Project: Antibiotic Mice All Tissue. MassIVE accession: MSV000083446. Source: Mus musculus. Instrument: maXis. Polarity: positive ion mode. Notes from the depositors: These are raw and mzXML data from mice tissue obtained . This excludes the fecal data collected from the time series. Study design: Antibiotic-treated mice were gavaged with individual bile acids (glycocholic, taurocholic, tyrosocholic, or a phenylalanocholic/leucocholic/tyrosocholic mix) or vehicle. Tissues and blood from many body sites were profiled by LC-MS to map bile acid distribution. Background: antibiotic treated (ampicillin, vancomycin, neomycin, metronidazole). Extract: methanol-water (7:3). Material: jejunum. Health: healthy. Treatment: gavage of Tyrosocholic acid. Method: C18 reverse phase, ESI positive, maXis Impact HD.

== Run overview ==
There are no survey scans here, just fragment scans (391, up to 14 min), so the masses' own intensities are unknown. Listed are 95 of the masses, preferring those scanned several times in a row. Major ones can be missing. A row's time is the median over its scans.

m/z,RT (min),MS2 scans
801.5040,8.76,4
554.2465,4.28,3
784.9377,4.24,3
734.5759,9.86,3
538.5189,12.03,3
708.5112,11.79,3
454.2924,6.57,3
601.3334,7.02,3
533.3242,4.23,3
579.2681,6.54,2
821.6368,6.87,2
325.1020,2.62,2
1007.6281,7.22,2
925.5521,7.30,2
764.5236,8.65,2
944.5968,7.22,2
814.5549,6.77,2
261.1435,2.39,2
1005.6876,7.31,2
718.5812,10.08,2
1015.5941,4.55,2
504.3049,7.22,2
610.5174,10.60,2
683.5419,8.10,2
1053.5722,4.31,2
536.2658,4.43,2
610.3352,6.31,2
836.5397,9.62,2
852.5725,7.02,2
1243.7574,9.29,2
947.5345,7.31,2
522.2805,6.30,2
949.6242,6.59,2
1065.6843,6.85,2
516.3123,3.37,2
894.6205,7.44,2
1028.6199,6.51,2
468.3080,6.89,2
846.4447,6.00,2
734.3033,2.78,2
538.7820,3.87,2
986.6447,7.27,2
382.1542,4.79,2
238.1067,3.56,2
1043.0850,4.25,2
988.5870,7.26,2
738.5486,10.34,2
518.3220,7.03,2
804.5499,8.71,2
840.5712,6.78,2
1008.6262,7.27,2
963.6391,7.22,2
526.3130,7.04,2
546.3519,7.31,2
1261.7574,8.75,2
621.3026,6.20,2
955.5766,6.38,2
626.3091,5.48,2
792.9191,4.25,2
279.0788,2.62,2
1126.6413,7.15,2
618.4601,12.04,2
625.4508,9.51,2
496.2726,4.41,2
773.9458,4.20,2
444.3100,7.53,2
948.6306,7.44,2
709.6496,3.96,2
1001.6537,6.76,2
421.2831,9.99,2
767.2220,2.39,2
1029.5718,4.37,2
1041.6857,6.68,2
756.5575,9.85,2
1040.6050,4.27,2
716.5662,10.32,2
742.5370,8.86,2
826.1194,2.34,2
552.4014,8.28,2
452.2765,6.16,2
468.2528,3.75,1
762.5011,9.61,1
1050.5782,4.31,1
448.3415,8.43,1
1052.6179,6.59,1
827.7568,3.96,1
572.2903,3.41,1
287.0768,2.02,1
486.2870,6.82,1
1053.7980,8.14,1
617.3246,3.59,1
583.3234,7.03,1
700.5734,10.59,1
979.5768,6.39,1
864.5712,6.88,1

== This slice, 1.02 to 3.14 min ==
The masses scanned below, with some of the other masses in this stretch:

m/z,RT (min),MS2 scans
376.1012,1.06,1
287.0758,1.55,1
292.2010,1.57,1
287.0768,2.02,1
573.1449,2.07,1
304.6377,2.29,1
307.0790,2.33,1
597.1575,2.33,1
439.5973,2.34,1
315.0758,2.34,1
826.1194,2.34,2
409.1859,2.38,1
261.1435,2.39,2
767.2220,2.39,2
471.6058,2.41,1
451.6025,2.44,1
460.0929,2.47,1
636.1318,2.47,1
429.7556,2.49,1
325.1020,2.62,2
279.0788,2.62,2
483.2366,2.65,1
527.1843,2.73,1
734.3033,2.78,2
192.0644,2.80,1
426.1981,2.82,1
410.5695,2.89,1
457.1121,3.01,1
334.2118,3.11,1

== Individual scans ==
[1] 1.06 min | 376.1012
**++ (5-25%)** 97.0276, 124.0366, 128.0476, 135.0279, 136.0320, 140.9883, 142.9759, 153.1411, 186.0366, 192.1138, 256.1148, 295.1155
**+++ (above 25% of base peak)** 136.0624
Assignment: Ion C12H19N5O7P+, likely [M+H]+ of C12H18N5O7P; structure open. Likely class: Purine nucleotides.
Candidates for C12H18N5O7P [M+H]+, with the chance of each: 20% CCOP(=O)(O)OCC1OC(n2cnc3c(N)ncnc32)C(O)C1O; 80% not listed
Assigned peaks: 97.0276 = C5H5O2+; 128.0476 = C2H11NO3P+

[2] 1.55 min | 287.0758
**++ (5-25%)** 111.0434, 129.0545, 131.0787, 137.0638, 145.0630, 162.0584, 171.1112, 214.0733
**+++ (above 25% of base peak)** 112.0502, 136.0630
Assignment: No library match. Formula: undetermined. Fragments with one fitting formula: 129.0545 C6H9O3+, 112.0502 C4H6N3O+.

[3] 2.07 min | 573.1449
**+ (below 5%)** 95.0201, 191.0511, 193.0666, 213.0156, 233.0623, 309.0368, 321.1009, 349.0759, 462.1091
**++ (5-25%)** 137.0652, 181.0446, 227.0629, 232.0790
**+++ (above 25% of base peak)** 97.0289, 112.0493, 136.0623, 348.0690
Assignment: [M+H]+ of C19H25N8O11P; a weak lead is Nc1ccn(C2OC(CO)C(O)C2OP(=O)(O)OCC2OC(n3cnc4c(N)ncnc43)C(O)C2O)c(=O)n1 or something close to it.
Assigned peaks: 97.0289 = C5H5O2+; 136.0623 = C5H6N5+; 181.0446 = C4H9N2O6+; 213.0156 = C5H10O7P+

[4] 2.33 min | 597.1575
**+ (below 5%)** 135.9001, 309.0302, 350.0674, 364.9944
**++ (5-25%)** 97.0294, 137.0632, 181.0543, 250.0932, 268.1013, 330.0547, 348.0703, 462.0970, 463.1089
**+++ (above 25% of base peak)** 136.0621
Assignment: Ion C20H26N10O10P+, likely [M+H]+ of C20H25N10O10P; structure open. Likely class: Purine nucleotides.
Candidates for C20H25N10O10P [M+H]+, with the chance of each: 48% Nc1ncnc2c1ncn2C1OC(COP(=O)(O)OC2C(CO)OC(n3cnc4c(N)ncnc43)C2O)C(O)C1O; 13% Nc1ncnc2c1ncn2C1OC(COP(=O)(O)OC2C(O)C(CO)OC2n2cnc3c(N)ncnc32)C(O)C1O; 3% Nc1ncnc2c1ncn2C1OC(COO)CC1OP(=O)(O)OCC1OC(n2cnc3c(N)ncnc32)C(O)C1O; 36% not listed
Assigned peaks: 97.0294 = C5H5O2+; 136.0621 = C5H6N5+

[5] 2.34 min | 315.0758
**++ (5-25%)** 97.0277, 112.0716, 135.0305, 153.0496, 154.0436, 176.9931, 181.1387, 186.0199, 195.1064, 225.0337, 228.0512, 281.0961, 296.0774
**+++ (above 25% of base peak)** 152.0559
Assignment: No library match. Formula candidates: C11H15N4O5S+, score 0.20.

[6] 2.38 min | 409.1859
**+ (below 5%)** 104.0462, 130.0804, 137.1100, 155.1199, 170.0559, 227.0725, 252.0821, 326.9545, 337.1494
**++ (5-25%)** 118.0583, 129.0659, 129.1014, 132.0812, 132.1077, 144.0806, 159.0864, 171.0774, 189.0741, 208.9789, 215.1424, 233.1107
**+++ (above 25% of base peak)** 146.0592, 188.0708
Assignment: Best ion formula, uncertain: C22H25N4O4+.
Assigned peaks: 129.0659 = C5H9N2O2+; 129.1014 = C6H13N2O+; 132.0812 = C9H10N+; 144.0806 = C10H10N+; 146.0592 = C9H8NO+; 170.0559 = C6H8N3O3+; 188.0708 = C11H10NO2+; 215.1424 = C15H19O+

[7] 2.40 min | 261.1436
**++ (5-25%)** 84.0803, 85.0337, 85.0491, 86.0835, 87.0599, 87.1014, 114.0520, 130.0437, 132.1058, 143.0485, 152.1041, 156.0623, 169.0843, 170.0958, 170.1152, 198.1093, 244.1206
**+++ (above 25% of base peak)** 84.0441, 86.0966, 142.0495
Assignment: Ion C11H21N2O5+, likely [M+H]+ of C11H20N2O5; structure open. Likely class: Carboxylic acids and derivatives. A better scan would help confirm this.
Assigned peaks: 84.0441 = C4H6NO+; 84.0803 = C5H10N+; 86.0966 = C5H12N+; 142.0495 = C6H8NO3+; 143.0485 = C10H7O+

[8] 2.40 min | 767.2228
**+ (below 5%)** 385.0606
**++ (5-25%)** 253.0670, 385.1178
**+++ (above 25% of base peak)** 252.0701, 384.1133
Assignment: Tentatively S-N6-succinyladenosine, O=C(O)CC(Nc1ncnc2c1ncn2C1OC(CO)C(O)C1O)C(=O)O (C14H17N5O8, [2M+H]+). This ion alone may not settle the call.

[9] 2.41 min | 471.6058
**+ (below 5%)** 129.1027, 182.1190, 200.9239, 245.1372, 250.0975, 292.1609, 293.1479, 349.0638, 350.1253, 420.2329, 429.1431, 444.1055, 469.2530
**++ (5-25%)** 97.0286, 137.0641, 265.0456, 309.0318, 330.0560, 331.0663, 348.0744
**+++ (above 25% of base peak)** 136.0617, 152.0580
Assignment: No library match. Formula: undetermined. Fragments with one fitting formula: 136.0617 C5H6N5+, 97.0286 C5H5O2+. Possible markers: 136.0617 (protonated adenine).

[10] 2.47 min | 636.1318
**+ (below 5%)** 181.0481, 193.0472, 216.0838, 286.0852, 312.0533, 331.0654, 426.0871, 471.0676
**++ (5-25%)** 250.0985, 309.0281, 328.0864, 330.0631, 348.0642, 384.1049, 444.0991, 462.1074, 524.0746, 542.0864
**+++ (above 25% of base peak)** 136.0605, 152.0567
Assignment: Best ion formula, uncertain: C18H32N5O16P2+. A better scan would help confirm this.
Candidates for C18H31N5O16P2 [M+H]+, with the chance of each: 24% CC(O)C(OC(OP(=O)(O)OP(=O)(O)OCC1OC(n2cnc3c(N)ncnc32)C(O)C1O)C(O)CO)C(O)CO; 15% CC(C(O)CO)C(O)C(O)C(O)C(O)OP(=O)(O)OP(=O)(O)OCC1OC(n2cnc3c(N)ncnc32)C(O)C1O; 61% not listed
Assigned peaks: 136.0605 = C4H10NO4+; 152.0567 = C5H6N5O+

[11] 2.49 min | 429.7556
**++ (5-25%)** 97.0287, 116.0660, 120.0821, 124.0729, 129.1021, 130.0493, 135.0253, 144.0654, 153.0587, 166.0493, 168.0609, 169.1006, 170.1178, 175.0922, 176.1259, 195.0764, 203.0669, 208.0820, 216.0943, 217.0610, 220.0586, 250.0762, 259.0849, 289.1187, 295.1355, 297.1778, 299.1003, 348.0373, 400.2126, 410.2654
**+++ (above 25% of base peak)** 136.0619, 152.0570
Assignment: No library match. Formula: undetermined. Fragments with one fitting formula: 170.1178 C9H16NO2+, 169.1006 C13H13+, 144.0654 C6H10NO3+, 130.0493 C5H8NO3+, 129.1021 C6H13N2O+, 97.0287 C5H5O2+.

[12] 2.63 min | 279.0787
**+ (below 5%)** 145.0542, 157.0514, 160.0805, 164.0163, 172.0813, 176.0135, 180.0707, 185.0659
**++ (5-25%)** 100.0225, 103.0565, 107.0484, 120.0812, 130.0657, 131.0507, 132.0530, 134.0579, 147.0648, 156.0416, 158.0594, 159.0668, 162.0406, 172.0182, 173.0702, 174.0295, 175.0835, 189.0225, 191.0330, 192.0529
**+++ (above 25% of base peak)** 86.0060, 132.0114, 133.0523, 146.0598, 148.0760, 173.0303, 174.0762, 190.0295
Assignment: Best ion formula, uncertain: C13H15N2O3S+. A better scan would help confirm this.
Candidates for C13H14N2O3S [M+H]+, with the chance of each: 28% O=C(O)C1CSC(Cc2c[nH]c3ccc(O)cc23)N1; 72% not listed
Assigned peaks: 86.0060 = C3H4NS+; 107.0484 = C7H7O+; 120.0812 = C8H10N+; 130.0657 = C9H8N+; 132.0114 = C4H6NO2S+; 133.0523 = C8H7NO+•; 146.0598 = C9H8NO+; 148.0760 = C9H10NO+; 158.0594 = C10H8NO+; 159.0668 = C10H9NO+•; 164.0163 = C8H6NOS+; 173.0702 = C10H9N2O+

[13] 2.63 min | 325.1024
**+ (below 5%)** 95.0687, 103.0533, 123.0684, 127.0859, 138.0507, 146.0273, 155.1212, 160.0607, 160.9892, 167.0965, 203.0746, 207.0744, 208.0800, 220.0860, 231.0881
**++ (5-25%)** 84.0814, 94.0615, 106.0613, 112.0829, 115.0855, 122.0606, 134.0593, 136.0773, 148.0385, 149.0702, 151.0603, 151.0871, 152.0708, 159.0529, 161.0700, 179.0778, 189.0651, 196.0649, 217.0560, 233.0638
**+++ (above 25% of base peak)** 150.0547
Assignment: Best ion formula, uncertain: C14H17N2O7+.
Assigned peaks: 84.0814 = C5H10N+; 103.0533 = C8H7+; 122.0606 = C7H8NO+; 127.0859 = C6H11N2O+; 134.0593 = C8H8NO+; 148.0385 = C8H6NO2+; 149.0702 = C8H9N2O+; 150.0547 = C8H8NO2+; 151.0871 = C8H11N2O+; 152.0708 = C8H10NO2+; 160.0607 = C6H10NO4+; 161.0700 = C9H9N2O+; 189.0651 = C10H9N2O2+

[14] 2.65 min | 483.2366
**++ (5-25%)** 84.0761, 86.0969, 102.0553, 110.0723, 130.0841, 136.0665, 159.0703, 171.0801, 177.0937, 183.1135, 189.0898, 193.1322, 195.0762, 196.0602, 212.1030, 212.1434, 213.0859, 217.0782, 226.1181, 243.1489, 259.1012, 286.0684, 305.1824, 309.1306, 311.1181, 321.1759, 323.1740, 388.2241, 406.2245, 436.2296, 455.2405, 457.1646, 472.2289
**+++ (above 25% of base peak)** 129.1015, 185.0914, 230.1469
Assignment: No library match. Formula: undetermined. Fragments with one fitting formula: 102.0553 C4H8NO2+, 86.0969 C5H12N+.

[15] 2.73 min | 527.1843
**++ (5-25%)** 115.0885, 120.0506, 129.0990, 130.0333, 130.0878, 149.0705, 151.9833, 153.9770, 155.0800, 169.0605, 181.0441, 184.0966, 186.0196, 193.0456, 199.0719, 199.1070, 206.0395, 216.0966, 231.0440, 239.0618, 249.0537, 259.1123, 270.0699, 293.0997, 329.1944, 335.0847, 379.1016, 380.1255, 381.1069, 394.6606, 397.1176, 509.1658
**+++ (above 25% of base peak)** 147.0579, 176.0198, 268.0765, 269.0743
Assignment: Ion C19H35N4O9S2+, likely [M+H]+ of C19H34N4O9S2; structure open. A better scan would help confirm this.
Candidates for C19H34N4O9S2 [M+H]+, with the chance of each: 15% CC(C)(CO)C(O)C(=O)NCCC(=O)NCCSSCC(NC(=O)CCC(N)C(=O)O)C(=O)O (in silico); 85% not listed
Assigned peaks: 147.0579 = C5H11N2OS+; 149.0705 = C8H9N2O+; 169.0605 = C7H9N2O3+; 184.0966 = C9H14NO3+; 199.0719 = C8H11N2O4+; 199.1070 = C9H15N2O3+; 270.0699 = C14H12N3OS+; 293.0997 = C11H21N2O3S2+; 379.1016 = C17H21N3O3S2+•; 381.1069 = C12H21N4O8S+; 397.1176 = C16H21N4O6S+

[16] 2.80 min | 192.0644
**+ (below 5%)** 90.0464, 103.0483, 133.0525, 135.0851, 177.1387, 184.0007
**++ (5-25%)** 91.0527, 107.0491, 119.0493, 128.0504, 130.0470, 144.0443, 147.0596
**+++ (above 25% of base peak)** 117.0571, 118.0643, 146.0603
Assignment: [M+H]+, C10H9NO3, Oc1ccc2[nH]cc(CC(=O)O)c2c1, 5-hydroxyindole-3-acetic acid [level 2]. Class: Indoles and derivatives.
Assigned peaks: 117.0571 = C8H7N+•; 118.0643 = C8H8N+ (C2H2O3 lost); 119.0493 = C8H7O+ (C2H3NO2 lost); 128.0504 = C9H6N+ (CH2O2 + H2O lost); 146.0603 = C9H8NO+ (CH2O2 lost)

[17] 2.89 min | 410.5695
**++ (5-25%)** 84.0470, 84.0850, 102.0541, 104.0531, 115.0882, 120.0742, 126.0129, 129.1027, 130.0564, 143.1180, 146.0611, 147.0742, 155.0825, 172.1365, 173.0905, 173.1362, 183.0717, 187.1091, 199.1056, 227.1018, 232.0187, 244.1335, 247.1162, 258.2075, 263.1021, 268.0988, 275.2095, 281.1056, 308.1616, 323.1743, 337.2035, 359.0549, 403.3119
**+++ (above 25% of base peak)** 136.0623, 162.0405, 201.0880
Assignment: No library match. Formula: undetermined. Fragments with one fitting formula: 143.1180 C7H15N2O+, 129.1027 C6H13N2O+.

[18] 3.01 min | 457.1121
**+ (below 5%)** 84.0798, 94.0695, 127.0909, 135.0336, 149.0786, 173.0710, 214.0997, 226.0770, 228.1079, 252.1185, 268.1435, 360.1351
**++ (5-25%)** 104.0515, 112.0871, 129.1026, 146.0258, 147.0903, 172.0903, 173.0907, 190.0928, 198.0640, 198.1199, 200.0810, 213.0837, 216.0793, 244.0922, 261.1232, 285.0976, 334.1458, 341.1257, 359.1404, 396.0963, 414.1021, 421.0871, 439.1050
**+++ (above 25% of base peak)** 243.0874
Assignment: Ion C17H22N4O9P+, likely [M+H]+ of C17H21N4O9P; structure open.
Assigned peaks: 84.0798 = C5H10N+; 112.0871 = C5H10N3+; 129.1026 = C6H13N2O+; 173.0710 = C10H9N2O+; 198.0640 = C4H13N3O4P+; 200.0810 = C11H10N3O+; 216.0793 = C9H15NO3P+; 261.1232 = C14H17N2O3+; 268.1435 = C16H18N3O+; 341.1257 = C15H22N2O5P+; 396.0963 = C16H19N3O7P+ (CH3NO2 lost)

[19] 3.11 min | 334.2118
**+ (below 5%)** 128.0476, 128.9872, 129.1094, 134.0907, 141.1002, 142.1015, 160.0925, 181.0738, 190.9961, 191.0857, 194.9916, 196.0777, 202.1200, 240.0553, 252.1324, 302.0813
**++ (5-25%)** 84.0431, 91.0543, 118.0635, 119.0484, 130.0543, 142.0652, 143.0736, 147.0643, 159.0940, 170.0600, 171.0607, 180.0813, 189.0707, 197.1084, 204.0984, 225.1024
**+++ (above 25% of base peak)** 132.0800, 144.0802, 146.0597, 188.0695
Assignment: Ion C18H28N3O3+, likely [M+H]+ of C18H27N3O3; structure open.
Candidates for C18H24N2O3 [M+NH4]+, with the chance of each: 11% Trp-C7:0, CCCCCCC(=O)NC(Cc1c[nH]c2ccccc12)C(=O)O (in silico); 89% not listed
Assigned peaks: 91.0543 = C7H7+; 119.0484 = C8H7O+; 132.0800 = C9H10N+; 142.0652 = C10H8N+; 143.0736 = C10H9N+•; 144.0802 = C10H10N+; 146.0597 = C9H8NO+; 170.0600 = C11H8NO+; 180.0813 = C13H10N+

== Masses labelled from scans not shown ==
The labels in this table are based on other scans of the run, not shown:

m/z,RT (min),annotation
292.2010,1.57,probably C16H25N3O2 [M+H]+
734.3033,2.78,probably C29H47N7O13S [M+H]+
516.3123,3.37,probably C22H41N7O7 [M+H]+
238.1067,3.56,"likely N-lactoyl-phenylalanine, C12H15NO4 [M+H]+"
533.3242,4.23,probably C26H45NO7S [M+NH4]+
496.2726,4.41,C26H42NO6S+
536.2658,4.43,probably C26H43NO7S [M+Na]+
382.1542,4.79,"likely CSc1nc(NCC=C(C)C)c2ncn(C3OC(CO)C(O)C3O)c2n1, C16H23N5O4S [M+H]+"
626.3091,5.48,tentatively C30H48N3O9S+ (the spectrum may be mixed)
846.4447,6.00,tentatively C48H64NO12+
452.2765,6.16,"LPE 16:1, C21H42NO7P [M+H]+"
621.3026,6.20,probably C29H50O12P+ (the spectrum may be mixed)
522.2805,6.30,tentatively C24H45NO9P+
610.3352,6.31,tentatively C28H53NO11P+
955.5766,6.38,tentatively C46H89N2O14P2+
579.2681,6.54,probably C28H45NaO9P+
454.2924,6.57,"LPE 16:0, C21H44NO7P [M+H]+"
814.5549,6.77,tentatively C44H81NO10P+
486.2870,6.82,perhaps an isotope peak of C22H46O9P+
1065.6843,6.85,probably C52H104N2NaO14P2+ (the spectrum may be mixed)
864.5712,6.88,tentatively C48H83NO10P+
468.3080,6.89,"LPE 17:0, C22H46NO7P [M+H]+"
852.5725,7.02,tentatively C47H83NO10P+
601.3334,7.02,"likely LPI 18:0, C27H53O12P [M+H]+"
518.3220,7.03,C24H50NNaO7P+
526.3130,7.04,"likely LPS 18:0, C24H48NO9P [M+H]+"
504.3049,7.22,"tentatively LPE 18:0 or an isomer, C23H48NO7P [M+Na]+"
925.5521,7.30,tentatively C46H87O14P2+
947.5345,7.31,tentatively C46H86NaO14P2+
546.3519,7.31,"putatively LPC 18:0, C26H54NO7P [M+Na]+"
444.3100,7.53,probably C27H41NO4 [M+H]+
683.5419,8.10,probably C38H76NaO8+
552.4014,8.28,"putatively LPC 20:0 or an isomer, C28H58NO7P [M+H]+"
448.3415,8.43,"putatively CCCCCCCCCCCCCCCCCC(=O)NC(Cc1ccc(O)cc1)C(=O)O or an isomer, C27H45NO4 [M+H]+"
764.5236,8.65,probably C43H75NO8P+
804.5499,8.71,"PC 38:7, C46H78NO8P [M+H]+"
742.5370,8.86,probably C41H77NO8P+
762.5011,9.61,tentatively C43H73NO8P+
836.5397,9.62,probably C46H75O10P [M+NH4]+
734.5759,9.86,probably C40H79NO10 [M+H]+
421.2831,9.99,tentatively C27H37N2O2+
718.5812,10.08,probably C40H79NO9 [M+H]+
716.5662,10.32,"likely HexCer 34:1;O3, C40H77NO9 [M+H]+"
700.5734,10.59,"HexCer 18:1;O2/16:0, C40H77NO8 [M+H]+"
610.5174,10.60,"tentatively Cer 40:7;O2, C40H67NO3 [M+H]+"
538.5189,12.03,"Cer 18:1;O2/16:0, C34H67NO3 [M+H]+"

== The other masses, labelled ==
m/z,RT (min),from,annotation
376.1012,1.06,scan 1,probably C12H18N5O7P [M+H]+
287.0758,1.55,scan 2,unassigned
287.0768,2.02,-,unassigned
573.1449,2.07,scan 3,"tentatively Nc1ccn(C2OC(CO)C(O)C2OP(=O)(O)OCC2OC(n3cnc4c(N)ncnc43)C(O)C2O)c(=O)n1 or an isomer, C19H25N8O11P [M+H]+"
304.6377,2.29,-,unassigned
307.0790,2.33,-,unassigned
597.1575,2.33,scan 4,probably C20H25N10O10P [M+H]+
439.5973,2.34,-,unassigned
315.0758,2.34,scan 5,unassigned
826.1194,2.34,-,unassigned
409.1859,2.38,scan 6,tentatively C22H25N4O4+
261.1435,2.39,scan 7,probably C11H20N2O5 [M+H]+
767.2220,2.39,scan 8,"tentatively S-N6-succinyladenosine, C14H17N5O8 [2M+H]+"
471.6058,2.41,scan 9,unassigned
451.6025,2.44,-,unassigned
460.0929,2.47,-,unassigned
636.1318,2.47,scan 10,tentatively C18H32N5O16P2+
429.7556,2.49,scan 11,unassigned
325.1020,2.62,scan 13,tentatively C14H17N2O7+
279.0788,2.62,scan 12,tentatively C13H15N2O3S+
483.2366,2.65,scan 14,unassigned
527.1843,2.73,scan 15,probably C19H34N4O9S2 [M+H]+
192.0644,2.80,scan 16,"putatively 5-hydroxyindole-3-acetic acid, C10H9NO3 [M+H]+"
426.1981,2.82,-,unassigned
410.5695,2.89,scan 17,unassigned
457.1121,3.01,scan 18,probably C17H21N4O9P [M+H]+
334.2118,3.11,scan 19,probably C18H27N3O3 [M+H]+
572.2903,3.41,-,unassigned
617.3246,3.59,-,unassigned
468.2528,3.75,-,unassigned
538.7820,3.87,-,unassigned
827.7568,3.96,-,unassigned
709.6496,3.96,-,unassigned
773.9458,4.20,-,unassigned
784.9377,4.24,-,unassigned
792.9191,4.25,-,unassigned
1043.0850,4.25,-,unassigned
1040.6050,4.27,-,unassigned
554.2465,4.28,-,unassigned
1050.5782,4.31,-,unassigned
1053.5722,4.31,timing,probably [2M+Na]+ of the molecule that gives 533.3242 (C26H45NO7S)
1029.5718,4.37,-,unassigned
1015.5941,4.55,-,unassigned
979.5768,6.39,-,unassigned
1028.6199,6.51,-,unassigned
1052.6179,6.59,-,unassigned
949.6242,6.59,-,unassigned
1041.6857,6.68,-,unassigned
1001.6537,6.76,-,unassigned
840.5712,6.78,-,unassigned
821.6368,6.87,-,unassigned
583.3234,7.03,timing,probably [M+H-H2O]+ of the molecule that gives 601.3334 (likely LPI 18:0)
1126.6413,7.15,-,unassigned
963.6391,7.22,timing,probably [2M+H]+ of the molecule that gives 504.3049 (tentatively LPE 18:0 or an isomer)
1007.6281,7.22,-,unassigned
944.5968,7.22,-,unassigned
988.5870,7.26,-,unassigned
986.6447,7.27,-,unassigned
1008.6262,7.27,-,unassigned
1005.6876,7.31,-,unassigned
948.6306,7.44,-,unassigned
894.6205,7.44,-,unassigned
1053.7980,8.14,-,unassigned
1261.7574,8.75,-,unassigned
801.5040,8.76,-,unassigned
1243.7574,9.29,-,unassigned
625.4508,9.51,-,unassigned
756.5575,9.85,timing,probably [M+Na]+ of the molecule that gives 734.5759 (C40H79NO10)
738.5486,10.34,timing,probably [M+Na]+ of the molecule that gives 716.5662 (likely HexCer 34:1;O3)
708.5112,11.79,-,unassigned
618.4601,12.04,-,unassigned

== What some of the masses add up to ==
- At 4.23 min, 2 masses probably come from one molecule, C26H45NO7S: 533.3242 [M+NH4]+ and 1053.5722 [2M+Na]+.
- At 7.02 min, 2 masses probably come from one molecule, likely LPI 18:0 (C27H53O12P): 601.3334 [M+H]+ and 583.3234 [M+H-H2O]+.
- At 7.22 min, 2 masses probably come from one molecule, tentatively LPE 18:0 or an isomer (C23H48NO7P): 504.3049 [M+Na]+ and 963.6391 [2M+H]+.
- At 9.86 min, 2 masses probably come from one molecule, C40H79NO10: 734.5759 [M+H]+ and 756.5575 [M+Na]+.
- At 10.32 min, 2 masses probably come from one molecule, likely HexCer 34:1;O3 (C40H77NO9): 716.5662 [M+H]+ and 738.5486 [M+Na]+.